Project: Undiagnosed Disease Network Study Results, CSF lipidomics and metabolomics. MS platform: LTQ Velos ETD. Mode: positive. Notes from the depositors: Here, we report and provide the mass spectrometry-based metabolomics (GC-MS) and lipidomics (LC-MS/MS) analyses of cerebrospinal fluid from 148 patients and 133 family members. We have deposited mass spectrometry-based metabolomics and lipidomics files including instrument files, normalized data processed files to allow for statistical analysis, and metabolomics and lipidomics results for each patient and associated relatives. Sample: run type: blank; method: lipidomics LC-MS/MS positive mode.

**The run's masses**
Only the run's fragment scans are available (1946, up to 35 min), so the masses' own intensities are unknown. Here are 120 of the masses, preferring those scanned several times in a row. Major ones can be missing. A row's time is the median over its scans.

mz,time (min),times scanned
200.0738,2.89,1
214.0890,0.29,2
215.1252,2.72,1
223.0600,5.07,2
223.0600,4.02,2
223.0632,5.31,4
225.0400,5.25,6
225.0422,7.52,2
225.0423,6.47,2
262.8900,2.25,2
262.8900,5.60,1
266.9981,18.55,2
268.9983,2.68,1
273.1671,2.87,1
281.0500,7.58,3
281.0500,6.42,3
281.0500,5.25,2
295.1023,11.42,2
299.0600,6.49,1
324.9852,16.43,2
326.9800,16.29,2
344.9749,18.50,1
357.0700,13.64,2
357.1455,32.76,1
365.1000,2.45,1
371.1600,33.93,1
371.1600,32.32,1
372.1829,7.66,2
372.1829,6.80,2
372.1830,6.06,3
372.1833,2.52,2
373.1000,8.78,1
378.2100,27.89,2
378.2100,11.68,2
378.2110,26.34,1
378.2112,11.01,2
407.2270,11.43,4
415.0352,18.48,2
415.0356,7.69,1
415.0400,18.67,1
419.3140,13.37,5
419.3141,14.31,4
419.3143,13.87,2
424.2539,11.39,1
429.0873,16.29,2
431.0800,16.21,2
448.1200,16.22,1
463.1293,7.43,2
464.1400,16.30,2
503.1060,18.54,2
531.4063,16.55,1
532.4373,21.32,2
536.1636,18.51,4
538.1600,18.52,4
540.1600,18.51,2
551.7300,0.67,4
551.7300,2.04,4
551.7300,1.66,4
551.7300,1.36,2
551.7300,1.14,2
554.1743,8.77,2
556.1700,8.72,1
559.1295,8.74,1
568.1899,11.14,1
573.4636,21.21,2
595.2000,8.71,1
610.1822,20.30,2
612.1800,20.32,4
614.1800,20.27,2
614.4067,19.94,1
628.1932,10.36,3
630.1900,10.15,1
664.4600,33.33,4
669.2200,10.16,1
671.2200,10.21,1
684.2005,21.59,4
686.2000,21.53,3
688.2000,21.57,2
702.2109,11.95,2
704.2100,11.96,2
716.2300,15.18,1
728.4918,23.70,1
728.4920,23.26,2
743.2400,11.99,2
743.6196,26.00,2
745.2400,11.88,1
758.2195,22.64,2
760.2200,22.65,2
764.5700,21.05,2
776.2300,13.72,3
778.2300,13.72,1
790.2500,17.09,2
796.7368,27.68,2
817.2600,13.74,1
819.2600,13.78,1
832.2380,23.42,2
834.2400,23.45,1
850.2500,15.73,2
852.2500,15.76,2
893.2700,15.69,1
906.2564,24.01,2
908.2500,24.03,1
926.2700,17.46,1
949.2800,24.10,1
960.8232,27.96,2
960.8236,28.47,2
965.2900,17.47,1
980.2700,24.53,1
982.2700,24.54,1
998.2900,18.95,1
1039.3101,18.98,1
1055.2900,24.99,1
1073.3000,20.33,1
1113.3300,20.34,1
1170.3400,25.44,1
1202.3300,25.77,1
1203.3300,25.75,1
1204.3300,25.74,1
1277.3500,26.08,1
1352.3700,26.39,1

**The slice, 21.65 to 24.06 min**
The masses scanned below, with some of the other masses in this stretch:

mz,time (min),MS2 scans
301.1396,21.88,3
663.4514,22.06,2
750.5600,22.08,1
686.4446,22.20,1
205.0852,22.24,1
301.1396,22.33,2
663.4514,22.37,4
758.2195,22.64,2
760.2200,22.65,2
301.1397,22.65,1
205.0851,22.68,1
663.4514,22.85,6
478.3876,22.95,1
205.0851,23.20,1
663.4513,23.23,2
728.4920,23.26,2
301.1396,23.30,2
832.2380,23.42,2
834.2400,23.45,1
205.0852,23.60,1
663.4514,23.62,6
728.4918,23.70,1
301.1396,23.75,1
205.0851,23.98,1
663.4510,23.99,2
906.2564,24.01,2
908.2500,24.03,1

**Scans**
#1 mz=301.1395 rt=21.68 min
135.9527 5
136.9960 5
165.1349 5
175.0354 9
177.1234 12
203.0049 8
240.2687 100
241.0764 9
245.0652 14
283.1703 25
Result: Ion formula C16H22NaO4+; adduct and structure open. This ion alone may not settle the call.

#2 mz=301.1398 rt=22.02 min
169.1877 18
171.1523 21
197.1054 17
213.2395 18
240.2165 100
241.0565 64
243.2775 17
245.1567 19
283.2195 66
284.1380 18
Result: Ion formula C16H22NaO4+; adduct and structure open. This ion alone may not settle the call.

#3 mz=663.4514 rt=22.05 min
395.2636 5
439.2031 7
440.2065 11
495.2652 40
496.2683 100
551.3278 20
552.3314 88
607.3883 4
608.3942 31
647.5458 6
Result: [M+H]+ of C42H63O4P; best candidate, uncertain: Tris(2,4-di-tert-butylphenyl)phosphate, CC(C)(C)c1ccc(OP(=O)(Oc2ccc(C(C)(C)C)cc2C(C)(C)C)Oc2ccc(C(C)(C)C)cc2C(C)(C)C)c(C(C)(C)C)c1. Class: Organic phosphoric acids and derivatives.
Peak assignments:
- m/z 551.3278 C34H48O4P+ (C8H16 lost)
- m/z 495.2652 C30H40O4P+ (C12H24 lost)
- m/z 439.2031 C26H32O4P+
Possible structures for C42H63O4P [M+H]+ (probability):
- Tris(2,4-di-tert-butylphenyl)phosphate, CC(C)(C)c1ccc(OP(=O)(Oc2ccc(C(C)(C)C)cc2C(C)(C)C)Oc2ccc(C(C)(C)C)cc2C(C)(C)C)c(C(C)(C)C)c1 0.68
- not listed 0.32

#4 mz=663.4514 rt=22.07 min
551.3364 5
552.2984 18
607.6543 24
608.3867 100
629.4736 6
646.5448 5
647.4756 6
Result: Ion formula C42H64O4P+; adduct and structure open. This scan alone may not settle the call. Some main peaks are unassigned, so the spectrum may be mixed.

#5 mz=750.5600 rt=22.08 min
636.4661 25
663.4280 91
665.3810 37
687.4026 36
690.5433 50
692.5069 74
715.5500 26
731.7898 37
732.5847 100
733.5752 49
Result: Mass differences fit C2H4O2 to 690.5433.

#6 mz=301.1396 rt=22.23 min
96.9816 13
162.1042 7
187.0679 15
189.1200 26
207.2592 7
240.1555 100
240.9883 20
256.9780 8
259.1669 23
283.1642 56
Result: Ion formula C16H22NaO4+; adduct and structure open. This ion alone may not settle the call.

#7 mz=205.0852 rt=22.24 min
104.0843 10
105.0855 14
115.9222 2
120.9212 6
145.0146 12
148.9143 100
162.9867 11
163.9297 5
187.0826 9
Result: Tentative composition C12H13O3+. This scan alone may not settle the call. Some main peaks are unassigned, so the spectrum may be mixed.

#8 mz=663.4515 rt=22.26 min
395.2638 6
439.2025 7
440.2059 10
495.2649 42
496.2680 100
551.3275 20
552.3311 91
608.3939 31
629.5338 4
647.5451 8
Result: [M+H]+ of C42H63O4P; best candidate, uncertain: Tris(2,4-di-tert-butylphenyl)phosphate, CC(C)(C)c1ccc(OP(=O)(Oc2ccc(C(C)(C)C)cc2C(C)(C)C)Oc2ccc(C(C)(C)C)cc2C(C)(C)C)c(C(C)(C)C)c1.

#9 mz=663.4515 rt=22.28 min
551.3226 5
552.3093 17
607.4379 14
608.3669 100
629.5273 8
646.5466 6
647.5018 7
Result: Ion formula C42H64O4P+; adduct and structure open. This scan alone may not settle the call. Some main peaks are unassigned, so the spectrum may be mixed.

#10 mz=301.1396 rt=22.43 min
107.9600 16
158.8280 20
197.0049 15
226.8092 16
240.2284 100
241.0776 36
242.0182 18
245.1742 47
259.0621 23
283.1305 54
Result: Ion formula C16H22NaO4+; adduct and structure open. This ion alone may not settle the call.

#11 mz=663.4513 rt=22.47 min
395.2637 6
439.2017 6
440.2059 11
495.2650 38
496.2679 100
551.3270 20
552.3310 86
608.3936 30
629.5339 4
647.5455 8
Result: [M+H]+ of C42H63O4P; best candidate, uncertain: Tris(2,4-di-tert-butylphenyl)phosphate, CC(C)(C)c1ccc(OP(=O)(Oc2ccc(C(C)(C)C)cc2C(C)(C)C)Oc2ccc(C(C)(C)C)cc2C(C)(C)C)c(C(C)(C)C)c1.

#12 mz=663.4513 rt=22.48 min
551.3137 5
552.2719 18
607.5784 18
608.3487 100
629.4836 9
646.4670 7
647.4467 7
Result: Ion formula C42H64O4P+; adduct and structure open. This scan alone may not settle the call. Some main peaks are unassigned, so the spectrum may be mixed.

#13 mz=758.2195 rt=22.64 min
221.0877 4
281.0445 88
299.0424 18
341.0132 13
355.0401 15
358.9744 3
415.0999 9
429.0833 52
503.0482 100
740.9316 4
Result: Reads as siloxane background ion. This scan alone may not settle the call.

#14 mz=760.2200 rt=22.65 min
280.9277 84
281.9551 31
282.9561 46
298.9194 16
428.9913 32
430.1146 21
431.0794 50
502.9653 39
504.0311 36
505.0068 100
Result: Reads as siloxane background ion. This scan alone may not settle the call.

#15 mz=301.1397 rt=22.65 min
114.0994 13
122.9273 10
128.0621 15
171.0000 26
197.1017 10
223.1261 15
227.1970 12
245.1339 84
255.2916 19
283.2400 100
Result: Ion formula C16H22NaO4+; adduct and structure open. This ion alone may not settle the call.

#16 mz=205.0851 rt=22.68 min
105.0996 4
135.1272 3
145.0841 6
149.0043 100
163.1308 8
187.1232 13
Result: Ion formula C12H13O3+; adduct and structure open. This scan alone may not settle the call. Some main peaks are unassigned, so the spectrum may be mixed.

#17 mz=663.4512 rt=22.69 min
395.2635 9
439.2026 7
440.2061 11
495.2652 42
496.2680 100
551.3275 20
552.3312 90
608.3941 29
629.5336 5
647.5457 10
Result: [M+H]+ of C42H63O4P; best candidate, uncertain: Tris(2,4-di-tert-butylphenyl)phosphate, CC(C)(C)c1ccc(OP(=O)(Oc2ccc(C(C)(C)C)cc2C(C)(C)C)Oc2ccc(C(C)(C)C)cc2C(C)(C)C)c(C(C)(C)C)c1.

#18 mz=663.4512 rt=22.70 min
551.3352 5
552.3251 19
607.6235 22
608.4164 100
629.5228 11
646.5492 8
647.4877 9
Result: [M+H]+ of C42H63O4P, probably Tris(2,4-di-tert-butylphenyl)phosphate, CC(C)(C)c1ccc(OP(=O)(Oc2ccc(C(C)(C)C)cc2C(C)(C)C)Oc2ccc(C(C)(C)C)cc2C(C)(C)C)c(C(C)(C)C)c1. Class: Organic phosphoric acids and derivatives. This scan alone may not settle the call.
Possible structures for C42H63O4P [M+H]+ (probability):
- Tris(2,4-di-tert-butylphenyl)phosphate, CC(C)(C)c1ccc(OP(=O)(Oc2ccc(C(C)(C)C)cc2C(C)(C)C)Oc2ccc(C(C)(C)C)cc2C(C)(C)C)c(C(C)(C)C)c1 0.77
- not listed 0.23

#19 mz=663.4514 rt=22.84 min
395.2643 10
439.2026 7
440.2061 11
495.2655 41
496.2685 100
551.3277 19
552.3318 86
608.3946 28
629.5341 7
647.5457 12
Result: [M+H]+ of C42H63O4P; best candidate, uncertain: Tris(2,4-di-tert-butylphenyl)phosphate, CC(C)(C)c1ccc(OP(=O)(Oc2ccc(C(C)(C)C)cc2C(C)(C)C)Oc2ccc(C(C)(C)C)cc2C(C)(C)C)c(C(C)(C)C)c1. Class: Organic phosphoric acids and derivatives.
Peak assignments:
- m/z 551.3277 C34H48O4P+ (C8H16 lost)
- m/z 495.2655 C30H40O4P+ (C12H24 lost)
- m/z 439.2026 C26H32O4P+
Possible structures for C42H63O4P [M+H]+ (probability):
- Tris(2,4-di-tert-butylphenyl)phosphate, CC(C)(C)c1ccc(OP(=O)(Oc2ccc(C(C)(C)C)cc2C(C)(C)C)Oc2ccc(C(C)(C)C)cc2C(C)(C)C)c(C(C)(C)C)c1 0.68
- not listed 0.32

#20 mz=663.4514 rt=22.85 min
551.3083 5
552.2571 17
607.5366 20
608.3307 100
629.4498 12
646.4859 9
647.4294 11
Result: Ion formula C42H64O4P+; adduct and structure open. This scan alone may not settle the call. Some main peaks are unassigned, so the spectrum may be mixed.

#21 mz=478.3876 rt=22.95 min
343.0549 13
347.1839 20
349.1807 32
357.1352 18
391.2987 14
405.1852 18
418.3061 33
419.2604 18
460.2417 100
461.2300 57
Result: Tentative composition C29H52NO4+. This ion alone may not settle the call. Some main peaks are unassigned, so the spectrum may be mixed.

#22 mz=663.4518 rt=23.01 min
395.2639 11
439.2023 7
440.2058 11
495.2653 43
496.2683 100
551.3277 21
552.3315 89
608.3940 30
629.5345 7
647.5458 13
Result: [M+H]+ of C42H63O4P; best candidate, uncertain: Tris(2,4-di-tert-butylphenyl)phosphate, CC(C)(C)c1ccc(OP(=O)(Oc2ccc(C(C)(C)C)cc2C(C)(C)C)Oc2ccc(C(C)(C)C)cc2C(C)(C)C)c(C(C)(C)C)c1. Class: Organic phosphoric acids and derivatives.
Peak assignments:
- m/z 551.3277 C34H48O4P+ (C8H16 lost)
- m/z 495.2653 C30H40O4P+ (C12H24 lost)
- m/z 439.2023 C26H32O4P+
Possible structures for C42H63O4P [M+H]+ (probability):
- Tris(2,4-di-tert-butylphenyl)phosphate, CC(C)(C)c1ccc(OP(=O)(Oc2ccc(C(C)(C)C)cc2C(C)(C)C)Oc2ccc(C(C)(C)C)cc2C(C)(C)C)c(C(C)(C)C)c1 0.68
- not listed 0.32

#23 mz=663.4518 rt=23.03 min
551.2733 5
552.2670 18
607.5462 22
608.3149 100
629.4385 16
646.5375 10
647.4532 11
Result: Ion formula C42H64O4P+; adduct and structure open. This scan alone may not settle the call. Some main peaks are unassigned, so the spectrum may be mixed.

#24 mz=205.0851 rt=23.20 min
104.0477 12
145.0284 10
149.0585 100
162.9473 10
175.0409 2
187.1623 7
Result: Tentative composition C12H13O3+. This scan alone may not settle the call.
Peak assignments:
- m/z 149.0585 C9H9O2+ (C3H4O lost)
- m/z 145.0284 C9H5O2+ (C3H8O lost)
Possible structures for C12H12O3 [M+H]+ (probability):
- 2,2-Dimethyl-2H-chromene-6-carboxylic acid, CC1(C)C=Cc2cc(C(=O)O)ccc2O1 0.31
- not listed 0.69

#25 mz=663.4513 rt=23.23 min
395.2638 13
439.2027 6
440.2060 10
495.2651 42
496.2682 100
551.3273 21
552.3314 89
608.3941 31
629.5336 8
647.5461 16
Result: [M+H]+ of C42H63O4P; best candidate, uncertain: Tris(2,4-di-tert-butylphenyl)phosphate, CC(C)(C)c1ccc(OP(=O)(Oc2ccc(C(C)(C)C)cc2C(C)(C)C)Oc2ccc(C(C)(C)C)cc2C(C)(C)C)c(C(C)(C)C)c1.

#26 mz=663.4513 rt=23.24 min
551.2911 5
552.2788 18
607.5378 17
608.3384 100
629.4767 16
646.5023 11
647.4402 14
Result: Ion formula C42H64O4P+; adduct and structure open. This scan alone may not settle the call. Some main peaks are unassigned, so the spectrum may be mixed.

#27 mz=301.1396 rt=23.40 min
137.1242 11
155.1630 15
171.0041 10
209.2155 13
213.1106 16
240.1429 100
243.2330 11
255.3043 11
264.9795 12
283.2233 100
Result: Ion formula C16H22NaO4+; adduct and structure open. This ion alone may not settle the call.

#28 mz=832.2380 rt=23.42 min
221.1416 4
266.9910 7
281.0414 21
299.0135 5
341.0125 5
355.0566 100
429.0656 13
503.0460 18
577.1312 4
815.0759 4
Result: Reads as siloxane background ion. This scan alone may not settle the call.

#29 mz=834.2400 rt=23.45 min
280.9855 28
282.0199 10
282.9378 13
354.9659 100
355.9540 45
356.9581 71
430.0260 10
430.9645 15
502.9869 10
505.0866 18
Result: Reads as siloxane background ion. This scan alone may not settle the call.

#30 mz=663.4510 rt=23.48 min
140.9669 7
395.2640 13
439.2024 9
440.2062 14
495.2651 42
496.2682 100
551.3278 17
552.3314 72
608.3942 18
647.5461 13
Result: [M+H]+ of C42H63O4P; best candidate, uncertain: Tris(2,4-di-tert-butylphenyl)phosphate, CC(C)(C)c1ccc(OP(=O)(Oc2ccc(C(C)(C)C)cc2C(C)(C)C)Oc2ccc(C(C)(C)C)cc2C(C)(C)C)c(C(C)(C)C)c1. Class: Organic phosphoric acids and derivatives.
Peak assignments:
- m/z 551.3278 C34H48O4P+ (C8H16 lost)
- m/z 495.2651 C30H40O4P+ (C12H24 lost)
- m/z 439.2024 C26H32O4P+
Possible structures for C42H63O4P [M+H]+ (probability):
- Tris(2,4-di-tert-butylphenyl)phosphate, CC(C)(C)c1ccc(OP(=O)(Oc2ccc(C(C)(C)C)cc2C(C)(C)C)Oc2ccc(C(C)(C)C)cc2C(C)(C)C)c(C(C)(C)C)c1 0.67
- not listed 0.33

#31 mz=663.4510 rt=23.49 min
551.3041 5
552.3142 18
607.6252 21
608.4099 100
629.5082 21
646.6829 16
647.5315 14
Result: [M+H]+ of C42H63O4P, probably Tris(2,4-di-tert-butylphenyl)phosphate, CC(C)(C)c1ccc(OP(=O)(Oc2ccc(C(C)(C)C)cc2C(C)(C)C)Oc2ccc(C(C)(C)C)cc2C(C)(C)C)c(C(C)(C)C)c1. Class: Organic phosphoric acids and derivatives. This scan alone may not settle the call.
Possible structures for C42H63O4P [M+H]+ (probability):
- Tris(2,4-di-tert-butylphenyl)phosphate, CC(C)(C)c1ccc(OP(=O)(Oc2ccc(C(C)(C)C)cc2C(C)(C)C)Oc2ccc(C(C)(C)C)cc2C(C)(C)C)c(C(C)(C)C)c1 0.77
- not listed 0.23

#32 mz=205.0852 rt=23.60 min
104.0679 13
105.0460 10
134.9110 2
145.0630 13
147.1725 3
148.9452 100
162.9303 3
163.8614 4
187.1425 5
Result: Ion formula C12H13O3+; adduct and structure open. This scan alone may not settle the call. Some main peaks are unassigned, so the spectrum may be mixed.

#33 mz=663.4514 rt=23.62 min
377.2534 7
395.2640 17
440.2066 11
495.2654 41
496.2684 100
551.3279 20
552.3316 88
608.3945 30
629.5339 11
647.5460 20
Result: [M+H]+ of C42H63O4P; best candidate, uncertain: Tris(2,4-di-tert-butylphenyl)phosphate, CC(C)(C)c1ccc(OP(=O)(Oc2ccc(C(C)(C)C)cc2C(C)(C)C)Oc2ccc(C(C)(C)C)cc2C(C)(C)C)c(C(C)(C)C)c1. Class: Organic phosphoric acids and derivatives.
Peak assignments:
- m/z 551.3279 C34H48O4P+ (C8H16 lost)
- m/z 495.2654 C30H40O4P+ (C12H24 lost)
Possible structures for C42H63O4P [M+H]+ (probability):
- Tris(2,4-di-tert-butylphenyl)phosphate, CC(C)(C)c1ccc(OP(=O)(Oc2ccc(C(C)(C)C)cc2C(C)(C)C)Oc2ccc(C(C)(C)C)cc2C(C)(C)C)c(C(C)(C)C)c1 0.67
- not listed 0.33

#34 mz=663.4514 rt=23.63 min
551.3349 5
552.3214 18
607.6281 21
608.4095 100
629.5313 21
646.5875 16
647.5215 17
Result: [M+H]+ of C42H63O4P, probably Tris(2,4-di-tert-butylphenyl)phosphate, CC(C)(C)c1ccc(OP(=O)(Oc2ccc(C(C)(C)C)cc2C(C)(C)C)Oc2ccc(C(C)(C)C)cc2C(C)(C)C)c(C(C)(C)C)c1. Class: Organic phosphoric acids and derivatives. This scan alone may not settle the call.
Possible structures for C42H63O4P [M+H]+ (probability):
- Tris(2,4-di-tert-butylphenyl)phosphate, CC(C)(C)c1ccc(OP(=O)(Oc2ccc(C(C)(C)C)cc2C(C)(C)C)Oc2ccc(C(C)(C)C)cc2C(C)(C)C)c(C(C)(C)C)c1 0.77
- not listed 0.23

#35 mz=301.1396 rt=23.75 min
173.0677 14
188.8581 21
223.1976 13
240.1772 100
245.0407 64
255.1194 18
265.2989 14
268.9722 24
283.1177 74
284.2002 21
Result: Tentative composition C16H22NaO4+. This scan alone may not settle the call.

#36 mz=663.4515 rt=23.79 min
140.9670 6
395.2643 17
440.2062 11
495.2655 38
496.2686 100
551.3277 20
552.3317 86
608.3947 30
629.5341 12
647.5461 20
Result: [M+H]+ of C42H63O4P; best candidate, uncertain: Tris(2,4-di-tert-butylphenyl)phosphate, CC(C)(C)c1ccc(OP(=O)(Oc2ccc(C(C)(C)C)cc2C(C)(C)C)Oc2ccc(C(C)(C)C)cc2C(C)(C)C)c(C(C)(C)C)c1. Class: Organic phosphoric acids and derivatives.
Peak assignments:
- m/z 551.3277 C34H48O4P+ (C8H16 lost)
- m/z 495.2655 C30H40O4P+ (C12H24 lost)
Possible structures for C42H63O4P [M+H]+ (probability):
- Tris(2,4-di-tert-butylphenyl)phosphate, CC(C)(C)c1ccc(OP(=O)(Oc2ccc(C(C)(C)C)cc2C(C)(C)C)Oc2ccc(C(C)(C)C)cc2C(C)(C)C)c(C(C)(C)C)c1 0.67
- not listed 0.33

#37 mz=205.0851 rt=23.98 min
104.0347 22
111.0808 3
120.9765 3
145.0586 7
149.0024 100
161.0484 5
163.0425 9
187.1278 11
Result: Ion formula C12H13O3+; adduct and structure open. This scan alone may not settle the call. Some main peaks are unassigned, so the spectrum may be mixed.

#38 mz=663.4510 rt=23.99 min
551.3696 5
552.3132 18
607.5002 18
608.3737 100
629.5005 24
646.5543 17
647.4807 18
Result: Ion formula C42H64O4P+; adduct and structure open. This scan alone may not settle the call. Some main peaks are unassigned, so the spectrum may be mixed.

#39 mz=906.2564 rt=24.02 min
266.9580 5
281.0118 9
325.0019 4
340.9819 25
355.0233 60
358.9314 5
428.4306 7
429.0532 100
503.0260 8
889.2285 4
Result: Reads as siloxane background ion. This scan alone may not settle the call.

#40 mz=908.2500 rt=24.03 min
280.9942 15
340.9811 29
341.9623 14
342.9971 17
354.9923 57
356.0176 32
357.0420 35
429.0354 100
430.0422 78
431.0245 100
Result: Reads as siloxane background ion. This scan alone may not settle the call.

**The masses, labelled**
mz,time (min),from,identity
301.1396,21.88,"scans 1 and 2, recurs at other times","probably C16H22NaO4+ (perhaps background, or a peak's tail)"
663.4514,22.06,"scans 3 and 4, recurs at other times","tentatively Tris(2,4-di-tert-butylphenyl)phosphate, C42H63O4P [M+H]+, usually a lab contaminant (perhaps background, or a peak's tail)"
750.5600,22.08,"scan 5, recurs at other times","unknown (perhaps background, or a peak's tail)"
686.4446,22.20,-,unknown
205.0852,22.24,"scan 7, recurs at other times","tentatively C12H13O3+ (the spectrum may be mixed) (perhaps background, or a peak's tail)"
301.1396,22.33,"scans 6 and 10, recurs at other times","probably C16H22NaO4+ (perhaps background, or a peak's tail)"
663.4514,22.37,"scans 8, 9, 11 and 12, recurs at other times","tentatively Tris(2,4-di-tert-butylphenyl)phosphate, C42H63O4P [M+H]+, usually a lab contaminant (perhaps background, or a peak's tail)"
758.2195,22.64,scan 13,probably a siloxane background ion
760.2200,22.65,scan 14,probably a siloxane background ion
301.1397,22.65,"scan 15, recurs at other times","probably C16H22NaO4+ (perhaps background, or a peak's tail)"
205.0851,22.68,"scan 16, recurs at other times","probably C12H13O3+ (the spectrum may be mixed) (perhaps background, or a peak's tail)"
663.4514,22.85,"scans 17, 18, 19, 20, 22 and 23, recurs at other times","likely Tris(2,4-di-tert-butylphenyl)phosphate, C42H63O4P [M+H]+, usually a lab contaminant (perhaps background, or a peak's tail)"
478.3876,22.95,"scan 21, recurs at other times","tentatively C29H52NO4+ (the spectrum may be mixed) (perhaps background, or a peak's tail)"
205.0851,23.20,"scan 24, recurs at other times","tentatively C12H13O3+ (perhaps background, or a peak's tail)"
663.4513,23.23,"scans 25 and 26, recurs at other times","tentatively Tris(2,4-di-tert-butylphenyl)phosphate, C42H63O4P [M+H]+, usually a lab contaminant (perhaps background, or a peak's tail)"
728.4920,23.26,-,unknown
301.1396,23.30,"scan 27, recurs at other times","probably C16H22NaO4+ (perhaps background, or a peak's tail)"
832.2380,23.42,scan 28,probably a siloxane background ion
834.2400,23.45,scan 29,probably a siloxane background ion
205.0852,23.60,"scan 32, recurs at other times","probably C12H13O3+ (the spectrum may be mixed) (perhaps background, or a peak's tail)"
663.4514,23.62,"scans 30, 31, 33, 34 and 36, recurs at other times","likely Tris(2,4-di-tert-butylphenyl)phosphate, C42H63O4P [M+H]+, usually a lab contaminant (perhaps background, or a peak's tail)"
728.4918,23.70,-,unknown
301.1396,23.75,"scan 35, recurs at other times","tentatively C16H22NaO4+ (perhaps background, or a peak's tail)"
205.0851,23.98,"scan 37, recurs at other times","probably C12H13O3+ (the spectrum may be mixed) (perhaps background, or a peak's tail)"
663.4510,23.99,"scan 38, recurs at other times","probably C42H64O4P+ (the spectrum may be mixed) (perhaps background, or a peak's tail)"
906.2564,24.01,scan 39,probably a siloxane background ion
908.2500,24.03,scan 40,probably a siloxane background ion